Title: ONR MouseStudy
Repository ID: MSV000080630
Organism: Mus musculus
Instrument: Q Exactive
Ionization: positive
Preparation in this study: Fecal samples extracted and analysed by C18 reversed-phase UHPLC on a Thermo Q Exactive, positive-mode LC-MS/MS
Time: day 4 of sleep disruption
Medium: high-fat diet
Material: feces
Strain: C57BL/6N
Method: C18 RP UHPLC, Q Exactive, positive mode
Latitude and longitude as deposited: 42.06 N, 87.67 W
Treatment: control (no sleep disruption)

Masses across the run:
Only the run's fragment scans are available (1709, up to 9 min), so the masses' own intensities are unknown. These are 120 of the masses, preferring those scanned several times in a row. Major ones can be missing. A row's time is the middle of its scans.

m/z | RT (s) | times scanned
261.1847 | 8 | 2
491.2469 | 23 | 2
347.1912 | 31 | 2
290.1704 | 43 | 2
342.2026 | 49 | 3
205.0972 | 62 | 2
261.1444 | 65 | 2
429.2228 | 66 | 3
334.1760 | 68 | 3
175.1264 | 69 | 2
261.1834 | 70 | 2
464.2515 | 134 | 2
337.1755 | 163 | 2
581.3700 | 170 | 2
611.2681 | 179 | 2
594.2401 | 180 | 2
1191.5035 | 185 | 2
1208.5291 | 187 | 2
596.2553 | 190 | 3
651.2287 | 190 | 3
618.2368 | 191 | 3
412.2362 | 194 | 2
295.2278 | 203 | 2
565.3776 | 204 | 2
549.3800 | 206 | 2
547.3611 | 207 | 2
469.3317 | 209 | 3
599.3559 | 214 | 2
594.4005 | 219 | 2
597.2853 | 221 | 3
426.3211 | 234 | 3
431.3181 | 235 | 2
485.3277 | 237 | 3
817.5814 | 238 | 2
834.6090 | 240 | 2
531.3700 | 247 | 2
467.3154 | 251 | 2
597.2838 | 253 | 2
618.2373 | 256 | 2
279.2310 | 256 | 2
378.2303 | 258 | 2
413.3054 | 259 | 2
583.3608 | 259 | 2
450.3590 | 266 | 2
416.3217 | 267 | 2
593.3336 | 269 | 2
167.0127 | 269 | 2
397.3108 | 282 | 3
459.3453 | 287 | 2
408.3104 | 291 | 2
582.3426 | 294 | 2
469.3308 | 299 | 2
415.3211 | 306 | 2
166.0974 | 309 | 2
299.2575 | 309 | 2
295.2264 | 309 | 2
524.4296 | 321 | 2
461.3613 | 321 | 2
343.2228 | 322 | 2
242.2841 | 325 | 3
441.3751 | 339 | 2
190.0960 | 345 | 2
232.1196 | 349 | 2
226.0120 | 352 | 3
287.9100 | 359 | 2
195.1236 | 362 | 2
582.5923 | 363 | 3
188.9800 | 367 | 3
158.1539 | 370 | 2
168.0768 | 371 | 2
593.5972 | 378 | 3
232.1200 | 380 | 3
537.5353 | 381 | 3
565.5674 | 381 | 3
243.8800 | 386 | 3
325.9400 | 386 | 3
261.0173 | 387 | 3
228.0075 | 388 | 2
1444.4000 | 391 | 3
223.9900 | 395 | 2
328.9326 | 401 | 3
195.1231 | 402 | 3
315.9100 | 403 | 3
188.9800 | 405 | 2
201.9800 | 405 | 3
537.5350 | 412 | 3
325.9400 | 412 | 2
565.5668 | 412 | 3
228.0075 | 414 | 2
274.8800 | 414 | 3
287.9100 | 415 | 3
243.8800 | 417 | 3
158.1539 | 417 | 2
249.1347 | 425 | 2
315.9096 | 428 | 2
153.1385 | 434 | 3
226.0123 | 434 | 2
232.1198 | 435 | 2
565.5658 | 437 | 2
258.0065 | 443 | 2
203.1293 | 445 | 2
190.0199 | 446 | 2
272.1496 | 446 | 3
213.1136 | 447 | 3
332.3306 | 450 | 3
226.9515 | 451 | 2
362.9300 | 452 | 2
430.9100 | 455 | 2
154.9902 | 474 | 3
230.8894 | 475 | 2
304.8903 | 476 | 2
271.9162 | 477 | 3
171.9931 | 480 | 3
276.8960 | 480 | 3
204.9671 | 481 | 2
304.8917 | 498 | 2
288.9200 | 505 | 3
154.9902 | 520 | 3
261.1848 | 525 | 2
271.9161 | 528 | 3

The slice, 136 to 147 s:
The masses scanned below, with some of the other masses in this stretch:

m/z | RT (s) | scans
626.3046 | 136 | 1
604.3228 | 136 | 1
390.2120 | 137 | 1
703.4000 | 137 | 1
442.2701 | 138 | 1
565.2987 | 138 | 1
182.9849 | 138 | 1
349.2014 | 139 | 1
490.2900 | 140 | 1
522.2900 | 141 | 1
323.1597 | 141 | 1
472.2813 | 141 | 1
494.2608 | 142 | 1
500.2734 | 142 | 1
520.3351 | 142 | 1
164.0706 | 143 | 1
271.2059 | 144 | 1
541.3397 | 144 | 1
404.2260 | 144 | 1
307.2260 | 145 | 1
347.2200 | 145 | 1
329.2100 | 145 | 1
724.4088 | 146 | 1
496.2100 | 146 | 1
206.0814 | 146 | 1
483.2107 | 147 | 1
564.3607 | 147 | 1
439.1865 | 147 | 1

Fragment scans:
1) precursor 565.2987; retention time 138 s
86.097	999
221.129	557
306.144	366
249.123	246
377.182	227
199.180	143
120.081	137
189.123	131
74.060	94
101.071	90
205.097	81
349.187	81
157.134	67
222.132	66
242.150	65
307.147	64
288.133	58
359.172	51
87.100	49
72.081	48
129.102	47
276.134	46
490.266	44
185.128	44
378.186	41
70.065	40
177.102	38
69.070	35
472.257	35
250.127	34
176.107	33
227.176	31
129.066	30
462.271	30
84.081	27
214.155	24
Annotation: Ion C26H41N6O8+, likely [M+H]+ of C26H40N6O8; structure open. Likely class: Polypeptides.
Annotated peaks: m/z 490.266 C24H36N5O6+ (loss of C2H5NO2); m/z 377.182 C18H25N4O5+ (loss of C8H16N2O3); m/z 306.144 C15H20N3O4+; m/z 288.133 C15H18N3O3+; m/z 276.134 C14H18N3O3+; m/z 249.123 C13H17N2O3+; m/z 242.150 C11H20N3O3+; m/z 221.129 C12H17N2O2+; m/z 205.097 C11H13N2O2+; m/z 199.180 C11H23N2O+; m/z 189.123 C8H17N2O3+; m/z 185.128 C9H17N2O2+; m/z 157.134 C8H17N2O+; m/z 129.102 C6H13N2O+; m/z 120.081 C8H10N+; m/z 101.071 C4H9N2O+; m/z 86.097 C5H12N+; m/z 74.060 C3H8NO+; m/z 72.081 C4H10N+

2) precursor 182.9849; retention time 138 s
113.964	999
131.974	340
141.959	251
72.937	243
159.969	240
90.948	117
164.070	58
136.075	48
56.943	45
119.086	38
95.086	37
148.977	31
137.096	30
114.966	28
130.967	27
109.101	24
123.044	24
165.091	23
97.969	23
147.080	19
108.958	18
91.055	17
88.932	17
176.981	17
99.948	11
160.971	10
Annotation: Likely inorganic or metal-containing ion.

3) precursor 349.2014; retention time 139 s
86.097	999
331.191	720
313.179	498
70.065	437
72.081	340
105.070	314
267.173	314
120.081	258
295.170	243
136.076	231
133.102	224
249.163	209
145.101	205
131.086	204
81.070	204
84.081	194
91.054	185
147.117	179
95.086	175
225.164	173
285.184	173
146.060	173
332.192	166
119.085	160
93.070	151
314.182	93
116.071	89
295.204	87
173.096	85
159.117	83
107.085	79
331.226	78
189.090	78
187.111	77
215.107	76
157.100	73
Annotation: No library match. Formula: undetermined. Losses from the precursor: H2O to 331.191, 2 H2O to 313.179, 3 H2O to 295.170, CH2O2 + H2O to 285.184. Fragments with one fitting formula: 159.117 C12H15+, 147.117 C11H15+, 145.101 C11H13+, 133.102 C10H13+, 131.086 C10H11+, 120.081 C8H10N+, 119.085 C9H11+, 116.071 C5H10NO2+, 107.085 C8H11+, 105.070 C8H9+, 95.086 C7H11+, 93.070 C7H9+, 91.054 C7H7+, 86.097 C5H12N+, 84.081 C5H10N+, 81.070 C6H9+, 72.081 C4H10N+, 70.065 C4H8N+. Often a marker: 120.081 (phenylalanine immonium), 91.054 (benzyl or tropylium), 86.097 (leucine or isoleucine immonium); isomers are possible.

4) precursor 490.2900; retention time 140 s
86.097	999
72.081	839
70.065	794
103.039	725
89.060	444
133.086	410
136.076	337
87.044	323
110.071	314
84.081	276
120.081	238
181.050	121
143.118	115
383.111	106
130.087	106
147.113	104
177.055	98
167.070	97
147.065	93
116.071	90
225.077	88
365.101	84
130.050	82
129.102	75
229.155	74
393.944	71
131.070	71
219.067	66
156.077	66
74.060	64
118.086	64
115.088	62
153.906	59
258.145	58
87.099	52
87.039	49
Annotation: Composition C26H40N3O6+; not identified further. This ion alone may not settle the call.
Annotated peaks: m/z 258.145 C11H20N3O4+; m/z 229.155 C11H21N2O3+; m/z 225.077 C11H13O5+; m/z 181.050 C9H9O4+; m/z 177.055 C10H9O3+; m/z 167.070 C9H11O3+; m/z 156.077 C6H10N3O2+; m/z 147.113 C6H15N2O2+; m/z 147.065 C6H11O4+; m/z 143.118 C7H15N2O+; m/z 136.076 C8H10NO+; m/z 131.070 C6H11O3+; m/z 130.087 C6H12NO2+; m/z 130.050 C5H8NO3+; m/z 129.102 C6H13N2O+; m/z 120.081 C8H10N+; m/z 118.086 C5H12NO2+; m/z 116.071 C5H10NO2+; m/z 110.071 C5H8N3+; m/z 103.039 C4H7O3+; m/z 87.044 C4H7O2+; m/z 86.097 C5H12N+; m/z 84.081 C5H10N+; m/z 74.060 C3H8NO+; m/z 72.081 C4H10N+; m/z 70.065 C4H8N+

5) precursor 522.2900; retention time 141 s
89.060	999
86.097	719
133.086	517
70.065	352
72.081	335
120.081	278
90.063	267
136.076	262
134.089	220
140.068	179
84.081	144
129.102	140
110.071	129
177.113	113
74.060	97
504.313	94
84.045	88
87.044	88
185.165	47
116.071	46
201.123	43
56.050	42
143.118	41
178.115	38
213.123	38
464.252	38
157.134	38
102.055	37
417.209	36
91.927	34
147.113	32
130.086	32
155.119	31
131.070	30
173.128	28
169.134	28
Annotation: Best ion formula, uncertain: C25H40N5O7+. This scan alone may not settle the call.
Annotated peaks: m/z 201.123 C9H17N2O3+; m/z 185.165 C10H21N2O+; m/z 143.118 C7H15N2O+; m/z 140.068 C5H8N4O+•; m/z 136.076 C8H10NO+; m/z 129.102 C6H13N2O+; m/z 120.081 C8H10N+; m/z 116.071 C5H10NO2+; m/z 110.071 C5H8N3+; m/z 87.044 C4H7O2+; m/z 86.097 C5H12N+; m/z 84.081 C5H10N+; m/z 84.045 C4H6NO+; m/z 74.060 C3H8NO+; m/z 72.081 C4H10N+; m/z 70.065 C4H8N+; m/z 56.050 C3H6N+

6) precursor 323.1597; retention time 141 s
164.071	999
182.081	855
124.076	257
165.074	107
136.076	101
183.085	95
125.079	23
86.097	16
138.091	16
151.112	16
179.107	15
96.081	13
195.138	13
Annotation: Best ion formula, uncertain: C16H23N2O5+.
Annotated peaks: m/z 182.081 C9H12NO3+ (loss of C7H11NO2); m/z 164.071 C9H10NO2+ (loss of C7H13NO3); m/z 136.076 C8H10NO+ (loss of C8H13NO4); m/z 124.076 C7H10NO+ (loss of C9H13NO4)

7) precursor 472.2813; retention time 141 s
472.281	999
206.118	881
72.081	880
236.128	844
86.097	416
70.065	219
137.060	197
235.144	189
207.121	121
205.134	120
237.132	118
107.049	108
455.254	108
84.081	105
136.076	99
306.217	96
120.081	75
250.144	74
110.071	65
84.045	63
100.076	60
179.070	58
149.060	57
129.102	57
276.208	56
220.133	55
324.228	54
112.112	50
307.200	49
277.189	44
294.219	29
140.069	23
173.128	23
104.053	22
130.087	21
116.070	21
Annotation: Ion C26H38N3O5+, likely [M+H]+ of C26H37N3O5; structure open. Likely class: Phenols.
Annotated peaks: m/z 472.281 C26H38N3O5+ (precursor); m/z 455.254 C26H35N2O5+ (loss of NH3); m/z 324.228 C17H30N3O3+ (loss of C9H8O2); m/z 307.200 C17H27N2O3+ (loss of C9H11NO2); m/z 306.217 C17H28N3O2+ (loss of C9H10O3); m/z 277.189 C16H25N2O2+ (loss of C10H13NO3); m/z 276.208 C16H26N3O+ (loss of C10H12O4); m/z 250.144 C14H20NO3+; m/z 236.128 C13H18NO3+; m/z 235.144 C13H19N2O2+; m/z 220.133 C13H18NO2+; m/z 206.118 C12H16NO2+; m/z 205.134 C12H17N2O+; m/z 179.070 C10H11O3+; m/z 149.060 C9H9O2+; m/z 137.060 C8H9O2+; m/z 136.076 C8H10NO+; m/z 129.102 C6H13N2O+; m/z 120.081 C8H10N+; m/z 112.112 C7H14N+; m/z 110.071 C5H8N3+; m/z 107.049 C7H7O+; m/z 100.076 C5H10NO+; m/z 86.097 C5H12N+; m/z 84.081 C5H10N+; m/z 84.045 C4H6NO+; m/z 72.081 C4H10N+; m/z 70.065 C4H8N+
Candidates for C26H37N3O5 [M+H]+, with the chance of each: COc1cc(CCC(=O)NCCCN(CCCCN)C(=O)CCc2ccc(O)cc2)ccc1O (in silico), p=0.12; COc1cc(CCC(=O)N(CCCCN)CCCNC(=O)CCc2ccc(O)cc2)ccc1O (in silico), p=0.05; none of these, p=0.83

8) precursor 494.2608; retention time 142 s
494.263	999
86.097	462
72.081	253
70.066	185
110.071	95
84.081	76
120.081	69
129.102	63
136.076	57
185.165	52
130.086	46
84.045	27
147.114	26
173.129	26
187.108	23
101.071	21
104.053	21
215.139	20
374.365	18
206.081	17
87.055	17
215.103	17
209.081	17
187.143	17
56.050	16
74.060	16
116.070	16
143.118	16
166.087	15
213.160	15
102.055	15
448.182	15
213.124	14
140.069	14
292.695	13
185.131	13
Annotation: Elutes with scan 7, and together they fit one molecule, C26H37N3O5, as [M+H]+ there and [M+Na]+ here. From this scan alone: Best ion formula, uncertain: C23H36N5O7+. This scan alone may not settle the call.
Annotated peaks: m/z 494.263 C23H36N5O7+ (precursor); m/z 215.139 C10H19N2O3+; m/z 187.108 C8H15N2O3+; m/z 185.165 C10H21N2O+; m/z 173.129 C8H17N2O2+; m/z 147.114 C6H15N2O2+; m/z 136.076 C8H10NO+; m/z 130.086 C6H12NO2+; m/z 129.102 C6H13N2O+; m/z 120.081 C8H10N+; m/z 110.071 C5H8N3+; m/z 101.071 C4H9N2O+; m/z 86.097 C5H12N+; m/z 84.081 C5H10N+; m/z 84.045 C4H6NO+; m/z 72.081 C4H10N+; m/z 70.066 C4H8N+

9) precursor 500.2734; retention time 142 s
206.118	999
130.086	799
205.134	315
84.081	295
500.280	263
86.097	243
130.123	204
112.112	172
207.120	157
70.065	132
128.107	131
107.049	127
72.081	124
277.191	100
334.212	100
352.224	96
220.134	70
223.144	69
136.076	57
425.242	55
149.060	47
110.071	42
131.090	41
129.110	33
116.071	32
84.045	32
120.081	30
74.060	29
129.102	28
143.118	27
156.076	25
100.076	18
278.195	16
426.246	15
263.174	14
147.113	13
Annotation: Ion C27H38N3O6+, likely [M+H]+ of C27H37N3O6; structure open.
Annotated peaks: m/z 500.280 C27H38N3O6+ (precursor); m/z 425.242 C25H33N2O4+ (loss of C2H5NO2); m/z 352.224 C18H30N3O4+ (loss of C9H8O2); m/z 334.212 C18H28N3O3+ (loss of C9H10O3); m/z 277.191 C16H25N2O2+; m/z 223.144 C12H19N2O2+; m/z 220.134 C13H18NO2+; m/z 206.118 C12H16NO2+; m/z 205.134 C12H17N2O+; m/z 149.060 C9H9O2+; m/z 136.076 C8H10NO+; m/z 130.123 C7H16NO+; m/z 130.086 C6H12NO2+; m/z 128.107 C7H14NO+; m/z 112.112 C7H14N+; m/z 110.071 C5H8N3+; m/z 107.049 C7H7O+; m/z 86.097 C5H12N+; m/z 84.081 C5H10N+; m/z 72.081 C4H10N+; m/z 70.065 C4H8N+
Candidates for C27H37N3O6 [M+H]+, with the chance of each: O=C(CO)NCCCCN(CCCNC(=O)CCc1ccc(O)cc1)C(=O)CCc1ccc(O)cc1 (in silico), p=0.15; none of these, p=0.85

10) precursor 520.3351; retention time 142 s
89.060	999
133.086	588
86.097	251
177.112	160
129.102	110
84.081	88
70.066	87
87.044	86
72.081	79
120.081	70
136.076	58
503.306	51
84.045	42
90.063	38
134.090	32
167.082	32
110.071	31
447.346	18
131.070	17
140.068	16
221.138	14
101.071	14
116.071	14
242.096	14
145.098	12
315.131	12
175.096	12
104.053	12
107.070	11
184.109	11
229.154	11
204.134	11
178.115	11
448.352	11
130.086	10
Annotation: Composition C22H50NO12+; not identified further. Likely class: Organooxygen compounds.
Annotated peaks: m/z 503.306 C22H47O12+ (loss of NH3); m/z 177.112 C8H17O4+; m/z 133.086 C6H13O3+; m/z 89.060 C4H9O2+; m/z 87.044 C4H7O2+

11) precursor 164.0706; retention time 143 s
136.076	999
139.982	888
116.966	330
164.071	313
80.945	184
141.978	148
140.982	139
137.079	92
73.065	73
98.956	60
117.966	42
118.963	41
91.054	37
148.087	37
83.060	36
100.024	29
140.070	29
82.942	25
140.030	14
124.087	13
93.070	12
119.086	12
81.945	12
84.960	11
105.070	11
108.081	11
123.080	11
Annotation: Best ion formula, uncertain: C9H10NO2+. This scan alone may not settle the call. Much of the strong signal is not assigned to this ion.

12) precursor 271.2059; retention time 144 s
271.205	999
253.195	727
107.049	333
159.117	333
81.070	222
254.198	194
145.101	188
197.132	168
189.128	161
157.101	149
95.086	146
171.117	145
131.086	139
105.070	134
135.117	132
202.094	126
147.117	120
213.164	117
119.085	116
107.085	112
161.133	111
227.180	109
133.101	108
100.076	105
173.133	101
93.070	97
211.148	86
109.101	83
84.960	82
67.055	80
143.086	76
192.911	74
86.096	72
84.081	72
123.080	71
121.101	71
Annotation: Composition C19H27O+; not identified further.
Annotated peaks: m/z 271.205 C19H27O+ (precursor); m/z 253.195 C19H25+ (loss of H2O); m/z 227.180 C17H23+ (loss of C2H4O); m/z 213.164 C16H21+ (loss of C3H6O); m/z 211.148 C16H19+ (loss of C3H8O); m/z 197.132 C15H17+ (loss of C4H10O); m/z 189.128 C13H17O+ (loss of C6H10); m/z 173.133 C13H17+ (loss of C6H10O); m/z 171.117 C13H15+ (loss of C6H12O); m/z 161.133 C12H17+ (loss of C7H10O); m/z 159.117 C12H15+ (loss of C7H12O); m/z 157.101 C12H13+ (loss of C7H14O); m/z 147.117 C11H15+ (loss of C8H12O); m/z 145.101 C11H13+ (loss of C8H14O); m/z 143.086 C11H11+ (loss of C8H16O); m/z 135.117 C10H15+ (loss of C9H12O); m/z 133.101 C10H13+ (loss of C9H14O); m/z 131.086 C10H11+ (loss of C9H16O); m/z 123.080 C8H11O+ (loss of C11H16); m/z 121.101 C9H13+ (loss of C10H14O); m/z 119.085 C9H11+ (loss of C10H16O); m/z 109.101 C8H13+ (loss of C11H14O); m/z 107.085 C8H11+ (loss of C11H16O); m/z 107.049 C7H7O+ (loss of C12H20); m/z 105.070 C8H9+ (loss of C11H18O); m/z 95.086 C7H11+ (loss of C12H16O); m/z 93.070 C7H9+ (loss of C12H18O); m/z 81.070 C6H9+ (loss of C13H18O); m/z 67.055 C5H7+

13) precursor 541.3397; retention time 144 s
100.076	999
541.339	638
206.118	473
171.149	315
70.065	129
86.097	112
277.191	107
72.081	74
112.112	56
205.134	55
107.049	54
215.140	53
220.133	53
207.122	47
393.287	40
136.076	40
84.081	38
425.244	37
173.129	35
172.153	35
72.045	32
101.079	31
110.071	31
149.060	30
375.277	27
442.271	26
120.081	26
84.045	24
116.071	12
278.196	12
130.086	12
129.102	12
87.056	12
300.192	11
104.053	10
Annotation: Ion C30H45N4O5+, likely [M+H]+ of C30H44N4O5; structure open.
Annotated peaks: m/z 541.339 C30H45N4O5+ (precursor); m/z 393.287 C21H37N4O3+ (loss of C9H8O2); m/z 277.191 C16H25N2O2+; m/z 220.133 C13H18NO2+; m/z 215.140 C10H19N2O3+; m/z 206.118 C12H16NO2+; m/z 205.134 C12H17N2O+; m/z 171.149 C9H19N2O+; m/z 112.112 C7H14N+; m/z 107.049 C7H7O+; m/z 100.076 C5H10NO+; m/z 86.097 C5H12N+; m/z 72.081 C4H10N+; m/z 70.065 C4H8N+
Candidates for C30H44N4O5 [M+H]+, with the chance of each: CC(=O)NCCCNCCCCN(CCCNC(=O)CCc1ccc(O)cc1)C(=O)CCc1ccc(O)cc1 (in silico), p=0.20; none of these, p=0.80

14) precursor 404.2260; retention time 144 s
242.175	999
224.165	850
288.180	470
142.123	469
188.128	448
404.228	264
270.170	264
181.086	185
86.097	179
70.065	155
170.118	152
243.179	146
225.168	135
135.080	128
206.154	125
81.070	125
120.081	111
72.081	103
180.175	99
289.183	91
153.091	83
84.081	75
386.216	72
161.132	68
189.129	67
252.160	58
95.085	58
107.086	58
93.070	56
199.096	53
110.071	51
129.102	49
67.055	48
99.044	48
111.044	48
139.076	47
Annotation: Ion C19H34NO8+, likely [M+H]+ of C19H33NO8; structure open.
Annotated peaks: m/z 404.228 C19H34NO8+ (precursor); m/z 386.216 C19H32NO7+ (loss of H2O); m/z 288.180 C14H26NO5+ (loss of C5H8O3); m/z 270.170 C14H24NO4+ (loss of C5H10O4); m/z 252.160 C14H22NO3+ (loss of C5H12O5); m/z 242.175 C13H24NO3+ (loss of C6H10O5); m/z 224.165 C13H22NO2+ (loss of C6H12O6); m/z 206.154 C13H20NO+ (loss of C6H14O7); m/z 199.096 C10H15O4+; m/z 188.128 C9H18NO3+; m/z 181.086 C10H13O3+; m/z 180.175 C12H22N+; m/z 170.118 C9H16NO2+; m/z 161.132 C12H17+; m/z 153.091 C9H13O2+; m/z 142.123 C8H16NO+; m/z 139.076 C8H11O2+; m/z 135.080 C9H11O+; m/z 120.081 C8H10N+; m/z 111.044 C6H7O2+; m/z 107.086 C8H11+; m/z 99.044 C5H7O2+; m/z 95.085 C7H11+; m/z 93.070 C7H9+; m/z 86.097 C5H12N+; m/z 84.081 C5H10N+; m/z 81.070 C6H9+; m/z 72.081 C4H10N+; m/z 70.065 C4H8N+; m/z 67.055 C5H7+

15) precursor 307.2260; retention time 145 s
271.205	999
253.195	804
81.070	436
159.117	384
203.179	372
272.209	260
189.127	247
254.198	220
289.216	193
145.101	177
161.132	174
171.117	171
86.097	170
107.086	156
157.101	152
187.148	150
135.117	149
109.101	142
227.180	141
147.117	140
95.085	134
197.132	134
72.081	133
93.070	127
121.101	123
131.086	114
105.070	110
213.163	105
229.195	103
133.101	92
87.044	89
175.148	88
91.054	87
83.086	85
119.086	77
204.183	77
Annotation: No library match. Formula: undetermined. Losses from the precursor: H2O to 289.216, 2 H2O to 271.205, 3 H2O to 253.195. Fragments with one fitting formula: 161.132 C12H17+, 159.117 C12H15+, 147.117 C11H15+, 145.101 C11H13+, 135.117 C10H15+, 133.101 C10H13+, 131.086 C10H11+, 121.101 C9H13+, 119.086 C9H11+, 109.101 C8H13+, 107.086 C8H11+, 105.070 C8H9+, 95.085 C7H11+, 93.070 C7H9+, 91.054 C7H7+, 87.044 C4H7O2+, 86.097 C5H12N+, 83.086 C6H11+, 81.070 C6H9+, 72.081 C4H10N+. Often a marker: 86.097 (leucine or isoleucine immonium); isomers are possible.

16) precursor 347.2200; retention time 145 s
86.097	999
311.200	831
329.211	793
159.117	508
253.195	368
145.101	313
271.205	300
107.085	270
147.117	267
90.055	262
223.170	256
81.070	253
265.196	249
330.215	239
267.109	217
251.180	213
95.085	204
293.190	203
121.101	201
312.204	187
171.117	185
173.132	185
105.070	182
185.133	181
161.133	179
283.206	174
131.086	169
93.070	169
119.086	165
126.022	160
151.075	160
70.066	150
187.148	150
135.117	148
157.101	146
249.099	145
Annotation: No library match. Formula: undetermined. Losses from the precursor: H2O to 329.211, 2 H2O to 311.200, 3 H2O to 293.190, CH2O2 + H2O to 283.206. Fragments with one fitting formula: 173.132 C13H17+, 171.117 C13H15+, 161.133 C12H17+, 159.117 C12H15+, 157.101 C12H13+, 147.117 C11H15+, 145.101 C11H13+, 135.117 C10H15+, 131.086 C10H11+, 121.101 C9H13+, 119.086 C9H11+, 107.085 C8H11+, 105.070 C8H9+, 95.085 C7H11+, 93.070 C7H9+, 90.055 C3H8NO2+, 86.097 C5H12N+, 81.070 C6H9+, 70.066 C4H8N+. Often a marker: 86.097 (leucine or isoleucine immonium), 70.066 (proline immonium); isomers are possible.

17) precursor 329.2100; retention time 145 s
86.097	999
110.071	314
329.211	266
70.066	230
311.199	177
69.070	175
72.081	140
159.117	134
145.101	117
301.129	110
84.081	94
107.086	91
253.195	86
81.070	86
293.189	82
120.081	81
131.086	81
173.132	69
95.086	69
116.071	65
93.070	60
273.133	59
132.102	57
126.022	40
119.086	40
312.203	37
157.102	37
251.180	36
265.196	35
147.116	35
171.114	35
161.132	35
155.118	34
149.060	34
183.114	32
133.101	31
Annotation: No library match. Formula: undetermined. Losses from the precursor: H2O to 311.199. Fragments with one fitting formula: 173.132 C13H17+, 159.117 C12H15+, 145.101 C11H13+, 131.086 C10H11+, 120.081 C8H10N+, 116.071 C5H10NO2+, 107.086 C8H11+, 95.086 C7H11+, 93.070 C7H9+, 86.097 C5H12N+, 84.081 C5H10N+, 81.070 C6H9+, 72.081 C4H10N+, 70.066 C4H8N+, 69.070 C5H9+. Often a marker: 86.097 (leucine or isoleucine immonium), 70.066 (proline immonium); isomers are possible.

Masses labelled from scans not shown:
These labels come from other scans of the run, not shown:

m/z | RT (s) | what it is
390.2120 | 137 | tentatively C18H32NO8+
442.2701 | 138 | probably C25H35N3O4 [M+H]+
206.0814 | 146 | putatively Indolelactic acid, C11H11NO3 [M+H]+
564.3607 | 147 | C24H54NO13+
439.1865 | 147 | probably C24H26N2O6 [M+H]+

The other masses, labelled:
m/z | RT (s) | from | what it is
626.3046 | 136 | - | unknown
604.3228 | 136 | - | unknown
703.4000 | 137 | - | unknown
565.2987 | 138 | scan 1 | probably C26H40N6O8 [M+H]+
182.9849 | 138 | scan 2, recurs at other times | probably an inorganic or metal-containing ion (perhaps background, or a peak's tail)
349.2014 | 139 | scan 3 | unknown
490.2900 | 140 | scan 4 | probably C26H40N3O6+
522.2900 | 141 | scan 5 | tentatively C25H40N5O7+
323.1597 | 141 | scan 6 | tentatively C16H23N2O5+
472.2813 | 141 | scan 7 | probably C26H37N3O5 [M+H]+
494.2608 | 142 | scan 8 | tentatively C23H36N5O7+
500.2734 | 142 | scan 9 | probably C27H37N3O6 [M+H]+
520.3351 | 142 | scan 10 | C22H50NO12+
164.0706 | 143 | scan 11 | tentatively C9H10NO2+ (the spectrum may be mixed)
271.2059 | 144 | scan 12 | C19H27O+
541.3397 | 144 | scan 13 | probably C30H44N4O5 [M+H]+
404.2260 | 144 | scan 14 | probably C19H33NO8 [M+H]+
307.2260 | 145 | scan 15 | unknown
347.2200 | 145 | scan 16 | unknown
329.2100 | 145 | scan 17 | unknown
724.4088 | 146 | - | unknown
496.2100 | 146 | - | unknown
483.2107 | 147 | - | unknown